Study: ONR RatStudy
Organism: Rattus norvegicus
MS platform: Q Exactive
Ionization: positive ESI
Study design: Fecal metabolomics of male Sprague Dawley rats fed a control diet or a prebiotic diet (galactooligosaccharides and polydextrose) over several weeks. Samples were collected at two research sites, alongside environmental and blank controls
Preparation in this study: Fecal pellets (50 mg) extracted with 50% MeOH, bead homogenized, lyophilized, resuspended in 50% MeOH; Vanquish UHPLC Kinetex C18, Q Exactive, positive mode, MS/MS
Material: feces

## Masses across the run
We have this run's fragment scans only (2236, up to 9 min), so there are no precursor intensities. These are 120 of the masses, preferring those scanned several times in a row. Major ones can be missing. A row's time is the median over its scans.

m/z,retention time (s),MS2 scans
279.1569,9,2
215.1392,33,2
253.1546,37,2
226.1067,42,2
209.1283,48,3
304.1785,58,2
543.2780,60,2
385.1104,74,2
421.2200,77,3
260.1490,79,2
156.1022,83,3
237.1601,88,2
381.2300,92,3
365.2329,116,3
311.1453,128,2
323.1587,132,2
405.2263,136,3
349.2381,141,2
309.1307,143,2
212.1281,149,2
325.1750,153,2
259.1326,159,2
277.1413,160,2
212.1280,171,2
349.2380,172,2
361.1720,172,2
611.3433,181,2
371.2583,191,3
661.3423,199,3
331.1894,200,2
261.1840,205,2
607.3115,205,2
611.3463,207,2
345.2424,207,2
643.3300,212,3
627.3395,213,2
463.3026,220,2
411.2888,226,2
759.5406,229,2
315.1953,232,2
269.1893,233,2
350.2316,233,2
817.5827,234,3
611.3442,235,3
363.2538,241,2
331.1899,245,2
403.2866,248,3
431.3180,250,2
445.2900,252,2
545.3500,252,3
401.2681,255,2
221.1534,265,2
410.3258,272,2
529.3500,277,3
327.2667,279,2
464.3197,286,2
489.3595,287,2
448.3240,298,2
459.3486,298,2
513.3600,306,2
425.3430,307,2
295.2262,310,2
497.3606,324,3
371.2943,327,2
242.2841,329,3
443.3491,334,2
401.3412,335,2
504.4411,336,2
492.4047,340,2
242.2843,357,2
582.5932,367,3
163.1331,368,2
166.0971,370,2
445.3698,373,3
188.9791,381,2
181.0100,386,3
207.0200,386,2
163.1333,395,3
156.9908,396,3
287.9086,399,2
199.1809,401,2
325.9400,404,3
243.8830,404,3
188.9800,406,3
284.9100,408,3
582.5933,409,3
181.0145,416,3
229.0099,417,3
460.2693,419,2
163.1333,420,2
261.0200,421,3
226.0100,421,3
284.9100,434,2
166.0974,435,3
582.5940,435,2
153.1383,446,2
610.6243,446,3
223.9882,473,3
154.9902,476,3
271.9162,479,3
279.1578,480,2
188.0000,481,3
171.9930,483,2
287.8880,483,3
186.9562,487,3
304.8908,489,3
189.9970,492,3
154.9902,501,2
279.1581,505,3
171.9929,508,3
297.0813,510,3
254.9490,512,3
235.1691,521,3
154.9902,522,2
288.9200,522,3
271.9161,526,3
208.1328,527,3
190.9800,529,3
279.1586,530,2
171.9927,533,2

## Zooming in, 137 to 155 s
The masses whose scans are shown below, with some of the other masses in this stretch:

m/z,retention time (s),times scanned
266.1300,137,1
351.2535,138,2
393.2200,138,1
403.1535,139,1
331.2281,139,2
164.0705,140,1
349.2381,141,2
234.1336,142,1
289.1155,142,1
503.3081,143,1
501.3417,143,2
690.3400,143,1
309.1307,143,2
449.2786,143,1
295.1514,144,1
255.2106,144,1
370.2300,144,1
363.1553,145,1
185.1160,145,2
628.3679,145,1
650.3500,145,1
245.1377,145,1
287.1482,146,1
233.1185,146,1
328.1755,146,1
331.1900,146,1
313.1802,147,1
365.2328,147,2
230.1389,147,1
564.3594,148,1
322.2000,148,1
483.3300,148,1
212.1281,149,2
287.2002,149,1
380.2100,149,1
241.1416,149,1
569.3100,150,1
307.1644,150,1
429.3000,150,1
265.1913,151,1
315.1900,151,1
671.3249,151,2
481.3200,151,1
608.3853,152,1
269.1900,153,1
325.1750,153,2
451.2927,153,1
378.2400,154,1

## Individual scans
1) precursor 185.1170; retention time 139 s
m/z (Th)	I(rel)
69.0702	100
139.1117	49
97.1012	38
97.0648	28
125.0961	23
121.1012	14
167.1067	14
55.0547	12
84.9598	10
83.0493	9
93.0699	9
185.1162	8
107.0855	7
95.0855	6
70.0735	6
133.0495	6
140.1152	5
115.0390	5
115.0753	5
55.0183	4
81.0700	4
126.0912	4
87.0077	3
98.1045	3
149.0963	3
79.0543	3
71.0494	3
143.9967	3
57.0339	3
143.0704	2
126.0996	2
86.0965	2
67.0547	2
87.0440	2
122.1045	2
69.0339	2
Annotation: Level 3: related to the [M+H]+ ion of Allyl hexanoate, C=CCOC(=O)CCCCC, with +CO (+27.9949 Da). Likely C10H16O3, observed as [M+H]+. Treat the relationship as a lead only.
Fragment ions:
- 185.1162: C10H17O3+ precursor
- 167.1067: C10H15O2+ loss of H2O
- 149.0963: C10H13O+ loss of 2 H2O
- 143.0704: C7H11O3+ loss of C3H6
- 139.1117: C9H15O+ loss of CH2O2
- 125.0961: C8H13O+ loss of C2H4O2
- 115.0753: C6H11O2+ loss of C4H6O
- 115.0390: C5H7O3+ loss of C5H10
- 97.1012: C7H13+ loss of C3H4O3
- 97.0648: C6H9O+ loss of C4H8O2
- 95.0855: C7H11+ loss of C3H6O3
- 93.0699: C7H9+ loss of C3H8O3
- 87.0440: C4H7O2+ loss of C6H10O
- 83.0493: C5H7O+ loss of C5H10O2
- 81.0700: C6H9+ loss of C4H8O3
- 79.0543: C6H7+ loss of C4H10O3
- 71.0494: C4H7O+ loss of C6H10O2
- 69.0702: C5H9+ loss of C5H8O3
- 69.0339: C4H5O+ loss of C6H12O2
- 67.0547: C5H7+ loss of C5H10O3
- 57.0339: C3H5O+ loss of C7H12O2
- 55.0547: C4H7+ loss of C6H10O3
- 55.0183: C3H3O+ loss of C7H14O2

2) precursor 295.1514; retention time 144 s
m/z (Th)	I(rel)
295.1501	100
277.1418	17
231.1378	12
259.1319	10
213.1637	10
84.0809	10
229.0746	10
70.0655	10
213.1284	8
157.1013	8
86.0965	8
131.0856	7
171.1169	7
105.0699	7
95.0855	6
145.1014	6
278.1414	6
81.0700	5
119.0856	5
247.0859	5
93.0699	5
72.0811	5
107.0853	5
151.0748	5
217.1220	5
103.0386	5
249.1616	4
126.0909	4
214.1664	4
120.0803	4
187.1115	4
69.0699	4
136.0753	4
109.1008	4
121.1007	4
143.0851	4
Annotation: Losses from the precursor: H2O to 277.1418. By mass alone: 171.1169 C13H15+, 157.1013 C12H13+, 145.1014 C11H13+, 143.0851 C11H11+, 131.0856 C10H11+, 120.0803 C8H10N+, 119.0856 C9H11+, 109.1008 C8H13+, 107.0853 C8H11+, 105.0699 C8H9+, 103.0386 C4H7O3+, 95.0855 C7H11+, 93.0699 C7H9+, 86.0965 C5H12N+, 84.0809 C5H10N+, 81.0700 C6H9+, 72.0811 C4H10N+, 70.0655 C4H8N+, 69.0699 C5H9+. Commonly read as 120.0803 (phenylalanine immonium), 86.0965 (leucine or isoleucine immonium), 84.0809 (lysine or pipecolate immonium), though other structures fit.

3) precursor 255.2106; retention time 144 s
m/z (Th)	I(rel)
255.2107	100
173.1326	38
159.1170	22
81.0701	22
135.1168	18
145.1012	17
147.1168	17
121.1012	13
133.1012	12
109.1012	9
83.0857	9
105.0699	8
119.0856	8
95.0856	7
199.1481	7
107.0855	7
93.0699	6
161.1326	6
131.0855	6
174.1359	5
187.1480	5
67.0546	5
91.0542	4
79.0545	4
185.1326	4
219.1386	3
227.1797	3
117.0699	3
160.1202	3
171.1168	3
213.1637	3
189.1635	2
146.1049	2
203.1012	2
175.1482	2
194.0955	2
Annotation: Ion formula C19H27+; adduct and structure open. Class: Steroids and steroid derivatives.
Fragment ions:
- 255.2107: C19H27+ precursor
- 227.1797: C17H23+ loss of C2H4
- 213.1637: C16H21+ loss of C3H6
- 199.1481: C15H19+ loss of C4H8
- 189.1635: C14H21+ loss of C5H6
- 187.1480: C14H19+ loss of C5H8
- 185.1326: C14H17+ loss of C5H10
- 175.1482: C13H19+ loss of C6H8
- 173.1326: C13H17+ loss of C6H10
- 171.1168: C13H15+ loss of C6H12
- 161.1326: C12H17+ loss of C7H10
- 159.1170: C12H15+ loss of C7H12
- 147.1168: C11H15+ loss of C8H12
- 145.1012: C11H13+ loss of C8H14
- 135.1168: C10H15+ loss of C9H12
- 133.1012: C10H13+ loss of C9H14
- 131.0855: C10H11+ loss of C9H16
- 119.0856: C9H11+ loss of C10H16
- 117.0699: C9H9+ loss of C10H18
- 109.1012: C8H13+ loss of C11H14
- 107.0855: C8H11+ loss of C11H16
- 105.0699: C8H9+ loss of C11H18
- 95.0856: C7H11+ loss of C12H16
- 93.0699: C7H9+ loss of C12H18
- 91.0542: C7H7+ loss of C12H20
- 83.0857: C6H11+ loss of C13H16
- 81.0701: C6H9+ loss of C13H18
- 79.0545: C6H7+ loss of C13H20
- 67.0546: C5H7+ loss of C14H20

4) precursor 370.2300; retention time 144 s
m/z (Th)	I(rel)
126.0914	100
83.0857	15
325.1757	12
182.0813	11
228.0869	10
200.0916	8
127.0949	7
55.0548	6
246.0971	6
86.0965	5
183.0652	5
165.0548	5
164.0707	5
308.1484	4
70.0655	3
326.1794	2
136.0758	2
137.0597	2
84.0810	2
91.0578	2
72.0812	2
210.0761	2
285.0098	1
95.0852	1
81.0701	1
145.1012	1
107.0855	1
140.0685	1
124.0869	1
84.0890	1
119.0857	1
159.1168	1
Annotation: By mass alone: 86.0965 C5H12N+, 83.0857 C6H11+, 55.0548 C4H7+.

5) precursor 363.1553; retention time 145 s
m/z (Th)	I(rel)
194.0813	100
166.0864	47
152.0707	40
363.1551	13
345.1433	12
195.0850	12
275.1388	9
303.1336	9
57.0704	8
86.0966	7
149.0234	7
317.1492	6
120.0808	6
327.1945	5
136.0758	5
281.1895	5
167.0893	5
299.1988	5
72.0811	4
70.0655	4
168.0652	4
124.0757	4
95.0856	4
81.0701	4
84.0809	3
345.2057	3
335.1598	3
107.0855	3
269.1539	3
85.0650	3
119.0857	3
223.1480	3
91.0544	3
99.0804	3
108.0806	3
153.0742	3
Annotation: Tentative composition C18H23N2O6+.
Fragment ions:
- 363.1551: C18H23N2O6+ precursor
- 345.1433: C18H21N2O5+ loss of H2O
- 317.1492: C17H21N2O4+ loss of CH2O2
- 303.1336: C16H19N2O4+ loss of C2H4O2
- 275.1388: C15H19N2O3+ loss of C3H4O3
- 194.0813: C10H12NO3+ loss of C8H11NO3
- 166.0864: C9H12NO2+ loss of C9H11NO4
- 152.0707: C8H10NO2+
- 149.0234: C8H5O3+
- 136.0758: C8H10NO+
- 120.0808: C8H10N+
- 86.0966: C5H12N+
- 72.0811: C4H10N+
- 57.0704: C4H9+

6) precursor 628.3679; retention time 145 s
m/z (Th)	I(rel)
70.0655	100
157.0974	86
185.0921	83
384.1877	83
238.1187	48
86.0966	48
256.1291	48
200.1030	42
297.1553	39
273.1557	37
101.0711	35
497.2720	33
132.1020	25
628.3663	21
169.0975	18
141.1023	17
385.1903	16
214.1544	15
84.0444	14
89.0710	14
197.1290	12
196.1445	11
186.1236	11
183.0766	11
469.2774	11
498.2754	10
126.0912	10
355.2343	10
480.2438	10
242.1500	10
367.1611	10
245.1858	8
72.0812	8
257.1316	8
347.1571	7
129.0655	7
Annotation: Likely formula C28H49N7O9 ([M+H]+, ion C28H50N7O9+).
Fragment ions:
- 628.3663: C28H50N7O9+ precursor
- 384.1877: C16H26N5O6+
- 367.1611: C16H23N4O6+
- 347.1571: C13H23N4O7+
- 273.1557: C11H21N4O4+
- 245.1858: C12H25N2O3+
- 242.1500: C11H20N3O3+
- 238.1187: C11H16N3O3+
- 214.1544: C10H20N3O2+
- 200.1030: C8H14N3O3+
- 197.1290: C10H17N2O2+
- 196.1445: C10H18N3O+
- 186.1236: C8H16N3O2+
- 185.0921: C8H13N2O3+
- 183.0766: C8H11N2O3+
- 169.0975: C8H13N2O2+
- 157.0974: C7H13N2O2+
- 141.1023: C7H13N2O+
- 132.1020: C6H14NO2+
- 129.0655: C5H9N2O2+
- 126.0912: C7H12NO+
- 101.0711: C4H9N2O+
- 89.0710: C3H9N2O+
- 86.0966: C5H12N+
- 84.0444: C4H6NO+
- 72.0812: C4H10N+
- 70.0655: C4H8N+

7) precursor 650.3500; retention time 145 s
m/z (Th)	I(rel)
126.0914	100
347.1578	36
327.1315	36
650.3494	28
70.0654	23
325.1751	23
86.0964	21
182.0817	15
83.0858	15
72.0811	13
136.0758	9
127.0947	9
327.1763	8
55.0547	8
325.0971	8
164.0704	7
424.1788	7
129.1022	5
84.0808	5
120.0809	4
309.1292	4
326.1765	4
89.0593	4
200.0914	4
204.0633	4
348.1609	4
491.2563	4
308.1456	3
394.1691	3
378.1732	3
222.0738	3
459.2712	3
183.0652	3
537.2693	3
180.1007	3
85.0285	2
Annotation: Appears at about the same time as scan 6, and the two masses fit one molecule, C28H49N7O9, as [M+H]+ there and [M+Na]+ here. The ion is then C28H49N7NaO9+.
Fragment ions:
- 650.3494: C28H49N7NaO9+ precursor
- 182.0817: C9H12NO3+
- 164.0704: C9H10NO2+
- 136.0758: C8H10NO+
- 129.1022: C6H13N2O+
- 126.0914: C7H12NO+
- 120.0809: C8H10N+
- 89.0593: C4H9O2+
- 86.0964: C5H12N+
- 84.0808: C5H10N+
- 83.0858: C6H11+
- 72.0811: C4H10N+
- 70.0654: C4H8N+
- 55.0547: C4H7+

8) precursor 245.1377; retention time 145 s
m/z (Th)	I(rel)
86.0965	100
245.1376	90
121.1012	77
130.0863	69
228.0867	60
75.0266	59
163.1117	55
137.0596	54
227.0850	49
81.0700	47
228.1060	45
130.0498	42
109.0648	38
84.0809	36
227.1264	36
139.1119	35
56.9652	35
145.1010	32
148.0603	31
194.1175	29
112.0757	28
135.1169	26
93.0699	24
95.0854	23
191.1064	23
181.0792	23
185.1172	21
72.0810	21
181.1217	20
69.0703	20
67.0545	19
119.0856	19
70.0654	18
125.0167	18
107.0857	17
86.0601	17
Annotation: Losses from the precursor: H2O to 227.1264, 3 H2O to 191.1064, C2H4O2 to 185.1172, CH2O2 + H2O to 181.1217. By mass alone: 135.1169 C10H15+, 119.0856 C9H11+, 107.0857 C8H11+, 95.0854 C7H11+, 93.0699 C7H9+, 86.0965 C5H12N+, 86.0601 C4H8NO+, 84.0809 C5H10N+, 81.0700 C6H9+, 72.0810 C4H10N+, 70.0654 C4H8N+, 69.0703 C5H9+, 67.0545 C5H7+. Commonly read as 86.0965 (leucine or isoleucine immonium), 84.0809 (lysine or pipecolate immonium), 70.0654 (proline immonium), though other structures fit.

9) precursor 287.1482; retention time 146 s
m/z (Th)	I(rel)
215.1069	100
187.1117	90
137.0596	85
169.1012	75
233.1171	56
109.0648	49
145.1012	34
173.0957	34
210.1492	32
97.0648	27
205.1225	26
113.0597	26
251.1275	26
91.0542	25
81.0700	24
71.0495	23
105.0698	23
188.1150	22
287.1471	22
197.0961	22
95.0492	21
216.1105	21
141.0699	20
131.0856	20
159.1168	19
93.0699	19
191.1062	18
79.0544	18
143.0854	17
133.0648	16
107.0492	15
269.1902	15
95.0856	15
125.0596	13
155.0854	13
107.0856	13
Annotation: Losses from the precursor: 2 H2O to 251.1275, 3 H2O to 233.1171, C6H12O6 to 107.0856. By mass alone: 169.1012 C13H13+, 159.1168 C12H15+, 155.0854 C12H11+, 145.1012 C11H13+, 143.0854 C11H11+, 141.0699 C11H9+, 131.0856 C10H11+, 107.0856 C8H11+, 105.0698 C8H9+, 95.0856 C7H11+, 93.0699 C7H9+, 91.0542 C7H7+, 81.0700 C6H9+, 79.0544 C6H7+, 71.0495 C4H7O+. Commonly read as 91.0542 (benzyl or tropylium), though other structures fit.

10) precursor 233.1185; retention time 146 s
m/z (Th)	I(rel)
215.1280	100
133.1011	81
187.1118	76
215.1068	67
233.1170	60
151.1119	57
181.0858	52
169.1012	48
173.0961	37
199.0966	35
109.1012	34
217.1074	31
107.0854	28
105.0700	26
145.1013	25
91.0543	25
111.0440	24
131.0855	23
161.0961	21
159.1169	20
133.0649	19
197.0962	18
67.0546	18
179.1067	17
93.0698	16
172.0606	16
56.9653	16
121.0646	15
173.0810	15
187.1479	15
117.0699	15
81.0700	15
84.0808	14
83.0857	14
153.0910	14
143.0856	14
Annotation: By mass alone: 169.1012 C13H13+, 159.1169 C12H15+, 145.1013 C11H13+, 143.0856 C11H11+, 133.1011 C10H13+, 131.0855 C10H11+, 117.0699 C9H9+, 109.1012 C8H13+, 107.0854 C8H11+, 105.0700 C8H9+, 93.0698 C7H9+, 91.0543 C7H7+, 83.0857 C6H11+, 81.0700 C6H9+, 67.0546 C5H7+. Commonly read as 91.0543 (benzyl or tropylium), though other structures fit.

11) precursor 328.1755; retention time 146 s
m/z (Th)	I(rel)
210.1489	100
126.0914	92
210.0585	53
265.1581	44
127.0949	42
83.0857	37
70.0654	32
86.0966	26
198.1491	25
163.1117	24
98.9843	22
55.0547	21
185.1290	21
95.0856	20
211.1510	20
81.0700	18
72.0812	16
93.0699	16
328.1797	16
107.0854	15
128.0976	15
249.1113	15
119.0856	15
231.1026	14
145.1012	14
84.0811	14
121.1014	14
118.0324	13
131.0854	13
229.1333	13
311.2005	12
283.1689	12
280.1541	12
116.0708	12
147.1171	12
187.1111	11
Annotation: Tentative composition C16H26NO6+. This ion alone may not settle the call.
Fragment ions:
- 280.1541: C15H22NO4+ loss of CH4O2
- 249.1113: C14H17O4+
- 231.1026: C14H15O3+
- 210.1489: C12H20NO2+ loss of C4H6O4
- 198.1491: C11H20NO2+ loss of C5H6O4
- 187.1111: C13H15O+
- 163.1117: C11H15O+ loss of C5H11NO5
- 147.1171: C11H15+ loss of C5H11NO6
- 145.1012: C11H13+ loss of C5H13NO6
- 131.0854: C10H11+ loss of C6H15NO6
- 126.0914: C7H12NO+
- 119.0856: C9H11+
- 116.0708: C5H10NO2+
- 107.0854: C8H11+
- 95.0856: C7H11+
- 93.0699: C7H9+
- 86.0966: C5H12N+
- 84.0811: C5H10N+
- 83.0857: C6H11+
- 81.0700: C6H9+
- 72.0812: C4H10N+
- 70.0654: C4H8N+
- 55.0547: C4H7+

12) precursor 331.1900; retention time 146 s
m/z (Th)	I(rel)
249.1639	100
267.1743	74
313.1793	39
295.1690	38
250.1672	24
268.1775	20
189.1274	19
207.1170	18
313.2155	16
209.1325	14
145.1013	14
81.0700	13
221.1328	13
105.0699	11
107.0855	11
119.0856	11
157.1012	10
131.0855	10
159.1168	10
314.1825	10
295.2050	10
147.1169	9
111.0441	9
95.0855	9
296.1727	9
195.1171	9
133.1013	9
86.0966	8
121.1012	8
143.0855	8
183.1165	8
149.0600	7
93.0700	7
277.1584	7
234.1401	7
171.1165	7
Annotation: Ion formula C20H27O4+; adduct and structure open.
Fragment ions:
- 313.1793: C20H25O3+ loss of H2O
- 295.1690: C20H23O2+ loss of 2 H2O
- 277.1584: C20H21O+ loss of 3 H2O
- 267.1743: C19H23O+ loss of CH2O2 + H2O
- 249.1639: C19H21+
- 221.1328: C17H17+
- 209.1325: C16H17+ loss of C4H10O4
- 195.1171: C15H15+ loss of C5H12O4
- 189.1274: C13H17O+ loss of C7H10O3
- 183.1165: C14H15+ loss of C6H12O4
- 171.1165: C13H15+ loss of C7H12O4
- 159.1168: C12H15+ loss of C8H12O4
- 157.1012: C12H13+ loss of C8H14O4
- 149.0600: C9H9O2+ loss of C11H18O2
- 147.1169: C11H15+ loss of C9H12O4
- 145.1013: C11H13+ loss of C9H14O4
- 143.0855: C11H11+ loss of C9H16O4
- 133.1013: C10H13+ loss of C10H14O4
- 131.0855: C10H11+
- 119.0856: C9H11+
- 111.0441: C6H7O2+
- 107.0855: C8H11+
- 105.0699: C8H9+
- 95.0855: C7H11+
- 93.0700: C7H9+
- 81.0700: C6H9+

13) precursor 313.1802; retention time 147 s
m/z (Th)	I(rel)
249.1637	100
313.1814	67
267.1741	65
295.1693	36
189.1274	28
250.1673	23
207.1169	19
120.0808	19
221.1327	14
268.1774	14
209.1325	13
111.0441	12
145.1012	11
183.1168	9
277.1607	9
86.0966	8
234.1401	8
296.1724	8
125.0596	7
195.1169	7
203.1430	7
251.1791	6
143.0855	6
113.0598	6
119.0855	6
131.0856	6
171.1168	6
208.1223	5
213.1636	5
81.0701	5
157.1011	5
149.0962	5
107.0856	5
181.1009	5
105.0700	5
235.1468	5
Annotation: The ion is best explained as C20H25O3+.
Fragment ions:
- 313.1814: C20H25O3+ precursor
- 295.1693: C20H23O2+ loss of H2O
- 267.1741: C19H23O+ loss of CH2O2
- 251.1791: C19H23+ loss of CH2O3
- 249.1637: C19H21+ loss of CH2O2 + H2O
- 235.1468: C18H19+ loss of C2H6O3
- 221.1327: C17H17+ loss of C3H8O3
- 213.1636: C16H21+ loss of C4H4O3
- 209.1325: C16H17+ loss of C4H8O3
- 207.1169: C16H15+ loss of C4H10O3
- 203.1430: C14H19O+ loss of C6H6O2
- 195.1169: C15H15+ loss of C5H10O3
- 189.1274: C13H17O+ loss of C7H8O2
- 183.1168: C14H15+ loss of C6H10O3
- 181.1009: C14H13+ loss of C6H12O3
- 171.1168: C13H15+ loss of C7H10O3
- 157.1011: C12H13+ loss of C8H12O3
- 149.0962: C10H13O+ loss of C10H12O2
- 145.1012: C11H13+ loss of C9H12O3
- 143.0855: C11H11+ loss of C9H14O3
- 131.0856: C10H11+ loss of C10H14O3
- 125.0596: C7H9O2+ loss of C13H16O
- 119.0855: C9H11+ loss of C11H14O3
- 113.0598: C6H9O2+
- 111.0441: C6H7O2+
- 107.0856: C8H11+
- 105.0700: C8H9+
- 81.0701: C6H9+

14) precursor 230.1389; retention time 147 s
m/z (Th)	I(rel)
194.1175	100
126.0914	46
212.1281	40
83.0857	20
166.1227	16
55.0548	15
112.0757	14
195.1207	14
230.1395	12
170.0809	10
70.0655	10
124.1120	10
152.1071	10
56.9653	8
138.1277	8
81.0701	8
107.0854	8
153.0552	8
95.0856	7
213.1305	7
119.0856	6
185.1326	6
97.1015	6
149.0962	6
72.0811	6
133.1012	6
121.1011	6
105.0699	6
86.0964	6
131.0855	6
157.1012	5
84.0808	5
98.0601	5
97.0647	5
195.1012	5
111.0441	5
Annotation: Likely formula C11H19NO4 ([M+H]+, ion C11H20NO4+).
Fragment ions:
- 230.1395: C11H20NO4+ precursor
- 212.1281: C11H18NO3+ loss of H2O
- 195.1012: C11H15O3+ loss of H2O + NH3
- 194.1175: C11H16NO2+ loss of 2 H2O
- 170.0809: C8H12NO3+ loss of C3H8O
- 166.1227: C10H16NO+ loss of CH2O2 + H2O
- 153.0552: C8H9O3+
- 152.1071: C9H14NO+ loss of C2H6O3
- 149.0962: C10H13O+
- 138.1277: C9H16N+ loss of C2H4O4
- 133.1012: C10H13+
- 131.0855: C10H11+
- 126.0914: C7H12NO+ loss of C4H8O3
- 124.1120: C8H14N+ loss of C3H6O4
- 119.0856: C9H11+
- 112.0757: C6H10NO+ loss of C5H10O3
- 111.0441: C6H7O2+ loss of C5H13NO2
- 107.0854: C8H11+ loss of C3H9NO4
- 105.0699: C8H9+
- 98.0601: C5H8NO+ loss of C6H12O3
- 97.1015: C7H13+ loss of C4H7NO4
- 97.0647: C6H9O+ loss of C5H11NO3
- 95.0856: C7H11+ loss of C4H9NO4
- 86.0964: C5H12N+ loss of C6H8O4
- 84.0808: C5H10N+ loss of C6H10O4
- 83.0857: C6H11+ loss of C5H9NO4
- 81.0701: C6H9+ loss of C5H11NO4
- 72.0811: C4H10N+ loss of C7H10O4
- 70.0655: C4H8N+ loss of C7H12O4
- 55.0548: C4H7+ loss of C7H13NO4

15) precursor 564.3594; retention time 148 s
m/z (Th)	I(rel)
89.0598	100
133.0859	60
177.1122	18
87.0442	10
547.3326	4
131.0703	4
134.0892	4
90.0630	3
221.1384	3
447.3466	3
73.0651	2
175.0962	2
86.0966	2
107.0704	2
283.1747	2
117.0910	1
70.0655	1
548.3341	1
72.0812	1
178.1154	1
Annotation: Neutral formula C24H50O13 ([M+NH4]+); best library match dodecaethylene glycol, SMILES OCCOCCOCCOCCOCCOCCOCCOCCOCCOCCOCCOCCO. Belongs to Organic oxygen compounds / Organooxygen compounds.
Fragment ions:
- 547.3326: C24H51O13+ loss of NH3
- 221.1384: C10H21O5+ (*CCOCCOCCOCCOCCO)
- 177.1122: C8H17O4+ (*CCOCCOCCOCCO)
- 175.0962: C8H15O4+
- 133.0859: C6H13O3+ (*CCOCCOCCO)
- 131.0703: C6H11O3+
- 117.0910: C6H13O2+
- 89.0598: C4H9O2+ (*CCOCCO)
- 87.0442: C4H7O2+
- 73.0651: C4H9O+

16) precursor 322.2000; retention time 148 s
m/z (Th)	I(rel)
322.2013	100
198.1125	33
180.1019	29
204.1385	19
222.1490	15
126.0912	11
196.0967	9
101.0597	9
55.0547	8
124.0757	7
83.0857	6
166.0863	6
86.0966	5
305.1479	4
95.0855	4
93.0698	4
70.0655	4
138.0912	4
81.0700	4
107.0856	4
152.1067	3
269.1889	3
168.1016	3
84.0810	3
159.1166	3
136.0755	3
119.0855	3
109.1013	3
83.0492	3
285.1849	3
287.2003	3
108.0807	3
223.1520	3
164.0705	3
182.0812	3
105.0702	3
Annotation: Ion formula C18H28NO4+; adduct and structure open.
Fragment ions:
- 322.2013: C18H28NO4+ precursor
- 222.1490: C13H20NO2+ loss of C5H8O2
- 204.1385: C13H18NO+ loss of C5H10O3
- 198.1125: C10H16NO3+ loss of C8H12O
- 196.0967: C10H14NO3+ loss of C8H14O
- 182.0812: C9H12NO3+ loss of C9H16O
- 180.1019: C10H14NO2+ loss of C8H14O2
- 168.1016: C9H14NO2+ loss of C9H14O2
- 166.0863: C9H12NO2+ loss of C9H16O2
- 164.0705: C9H10NO2+ loss of C9H18O2
- 159.1166: C12H15+ loss of C6H13NO4
- 152.1067: C9H14NO+ loss of C9H14O3
- 138.0912: C8H12NO+ loss of C10H16O3
- 136.0755: C8H10NO+ loss of C10H18O3
- 126.0912: C7H12NO+ loss of C11H16O3
- 124.0757: C7H10NO+ loss of C11H18O3
- 119.0855: C9H11+
- 109.1013: C8H13+
- 108.0807: C7H10N+
- 107.0856: C8H11+
- 105.0702: C8H9+
- 101.0597: C5H9O2+
- 95.0855: C7H11+
- 93.0698: C7H9+
- 86.0966: C5H12N+
- 84.0810: C5H10N+
- 83.0857: C6H11+
- 83.0492: C5H7O+
- 81.0700: C6H9+
- 70.0655: C4H8N+
- 55.0547: C4H7+

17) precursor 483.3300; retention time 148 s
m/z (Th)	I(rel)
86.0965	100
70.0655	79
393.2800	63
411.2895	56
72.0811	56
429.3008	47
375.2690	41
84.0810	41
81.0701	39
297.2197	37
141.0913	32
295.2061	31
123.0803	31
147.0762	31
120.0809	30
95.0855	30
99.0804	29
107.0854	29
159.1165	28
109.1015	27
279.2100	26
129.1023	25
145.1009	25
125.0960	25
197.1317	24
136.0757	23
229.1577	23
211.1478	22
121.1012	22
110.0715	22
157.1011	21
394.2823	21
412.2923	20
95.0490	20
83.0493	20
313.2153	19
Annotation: By mass alone: 159.1165 C12H15+, 157.1011 C12H13+, 147.0762 C5H11N2O3+, 145.1009 C11H13+, 141.0913 C8H13O2+, 120.0809 C8H10N+, 109.1015 C8H13+, 107.0854 C8H11+, 95.0855 C7H11+, 86.0965 C5H12N+, 84.0810 C5H10N+, 83.0493 C5H7O+, 81.0701 C6H9+, 72.0811 C4H10N+, 70.0655 C4H8N+. Commonly read as 120.0809 (phenylalanine immonium), 86.0965 (leucine or isoleucine immonium), 84.0810 (lysine or pipecolate immonium), though other structures fit.

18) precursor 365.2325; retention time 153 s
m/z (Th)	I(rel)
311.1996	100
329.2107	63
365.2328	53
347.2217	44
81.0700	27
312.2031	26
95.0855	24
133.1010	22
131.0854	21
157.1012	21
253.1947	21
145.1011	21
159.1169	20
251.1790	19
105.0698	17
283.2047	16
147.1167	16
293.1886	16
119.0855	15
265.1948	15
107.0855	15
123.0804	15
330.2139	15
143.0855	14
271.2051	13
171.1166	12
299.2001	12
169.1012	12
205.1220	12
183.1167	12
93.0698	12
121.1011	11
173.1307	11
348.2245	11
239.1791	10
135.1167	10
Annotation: Ion formula C21H33O5+; adduct and structure open.
Fragment ions:
- 365.2328: C21H33O5+ precursor
- 347.2217: C21H31O4+ loss of H2O
- 329.2107: C21H29O3+ loss of 2 H2O
- 311.1996: C21H27O2+ loss of 3 H2O
- 299.2001: C20H27O2+
- 293.1886: C21H25O+
- 283.2047: C20H27O+
- 271.2051: C19H27O+ loss of C2H6O4
- 265.1948: C20H25+
- 253.1947: C19H25+
- 251.1790: C19H23+
- 239.1791: C18H23+
- 205.1220: C13H17O2+ loss of C8H16O3
- 183.1167: C14H15+
- 171.1166: C13H15+ loss of C8H18O5
- 169.1012: C13H13+
- 159.1169: C12H15+
- 157.1012: C12H13+
- 147.1167: C11H15+
- 145.1011: C11H13+
- 143.0855: C11H11+
- 135.1167: C10H15+
- 133.1010: C10H13+
- 131.0854: C10H11+
- 123.0804: C8H11O+
- 119.0855: C9H11+
- 107.0855: C8H11+
- 105.0698: C8H9+
- 95.0855: C7H11+
- 93.0698: C7H9+
- 81.0700: C6H9+

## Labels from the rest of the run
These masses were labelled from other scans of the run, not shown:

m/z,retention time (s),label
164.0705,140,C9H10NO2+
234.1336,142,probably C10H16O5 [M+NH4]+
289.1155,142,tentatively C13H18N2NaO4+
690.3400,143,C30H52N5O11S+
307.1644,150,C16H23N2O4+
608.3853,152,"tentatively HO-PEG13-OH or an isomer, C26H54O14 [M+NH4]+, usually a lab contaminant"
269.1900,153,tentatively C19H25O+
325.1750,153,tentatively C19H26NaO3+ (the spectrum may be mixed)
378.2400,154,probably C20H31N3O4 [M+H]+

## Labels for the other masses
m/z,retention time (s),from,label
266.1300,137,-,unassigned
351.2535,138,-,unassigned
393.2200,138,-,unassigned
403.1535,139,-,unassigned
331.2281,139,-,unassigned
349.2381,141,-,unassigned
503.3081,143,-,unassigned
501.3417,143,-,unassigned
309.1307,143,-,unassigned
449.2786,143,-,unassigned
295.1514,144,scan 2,unassigned
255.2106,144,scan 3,C19H27+
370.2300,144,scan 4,unassigned
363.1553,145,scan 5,tentatively C18H23N2O6+
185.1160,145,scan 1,probably C10H16O3 [M+H]+
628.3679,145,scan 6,probably C28H49N7O9 [M+H]+
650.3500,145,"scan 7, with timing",probably [M+Na]+ of the molecule that gives 628.3679 (C28H49N7O9)
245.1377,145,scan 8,unassigned
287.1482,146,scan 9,unassigned
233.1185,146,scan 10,unassigned
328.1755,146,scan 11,tentatively C16H26NO6+
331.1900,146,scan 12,C20H27O4+
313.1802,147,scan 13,C20H25O3+
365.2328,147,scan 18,C21H33O5+
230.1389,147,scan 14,probably C11H19NO4 [M+H]+
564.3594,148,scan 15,"putatively dodecaethylene glycol, C24H50O13 [M+NH4]+, usually a lab contaminant"
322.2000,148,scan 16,C18H28NO4+
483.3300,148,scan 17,unassigned
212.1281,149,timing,probably [M+H-H2O]+ of the molecule that gives 230.1389 (C11H19NO4)
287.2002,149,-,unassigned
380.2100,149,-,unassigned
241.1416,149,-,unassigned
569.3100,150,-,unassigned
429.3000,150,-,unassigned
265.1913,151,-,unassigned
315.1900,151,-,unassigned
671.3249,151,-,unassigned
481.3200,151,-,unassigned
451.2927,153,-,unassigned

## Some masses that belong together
- At 145 s, 2 masses probably come from one molecule, C28H49N7O9: 628.3679 [M+H]+ and 650.3500 [M+Na]+.
- At 147 s, 2 masses probably come from one molecule, C11H19NO4: 230.1389 [M+H]+ and 212.1281 [M+H-H2O]+.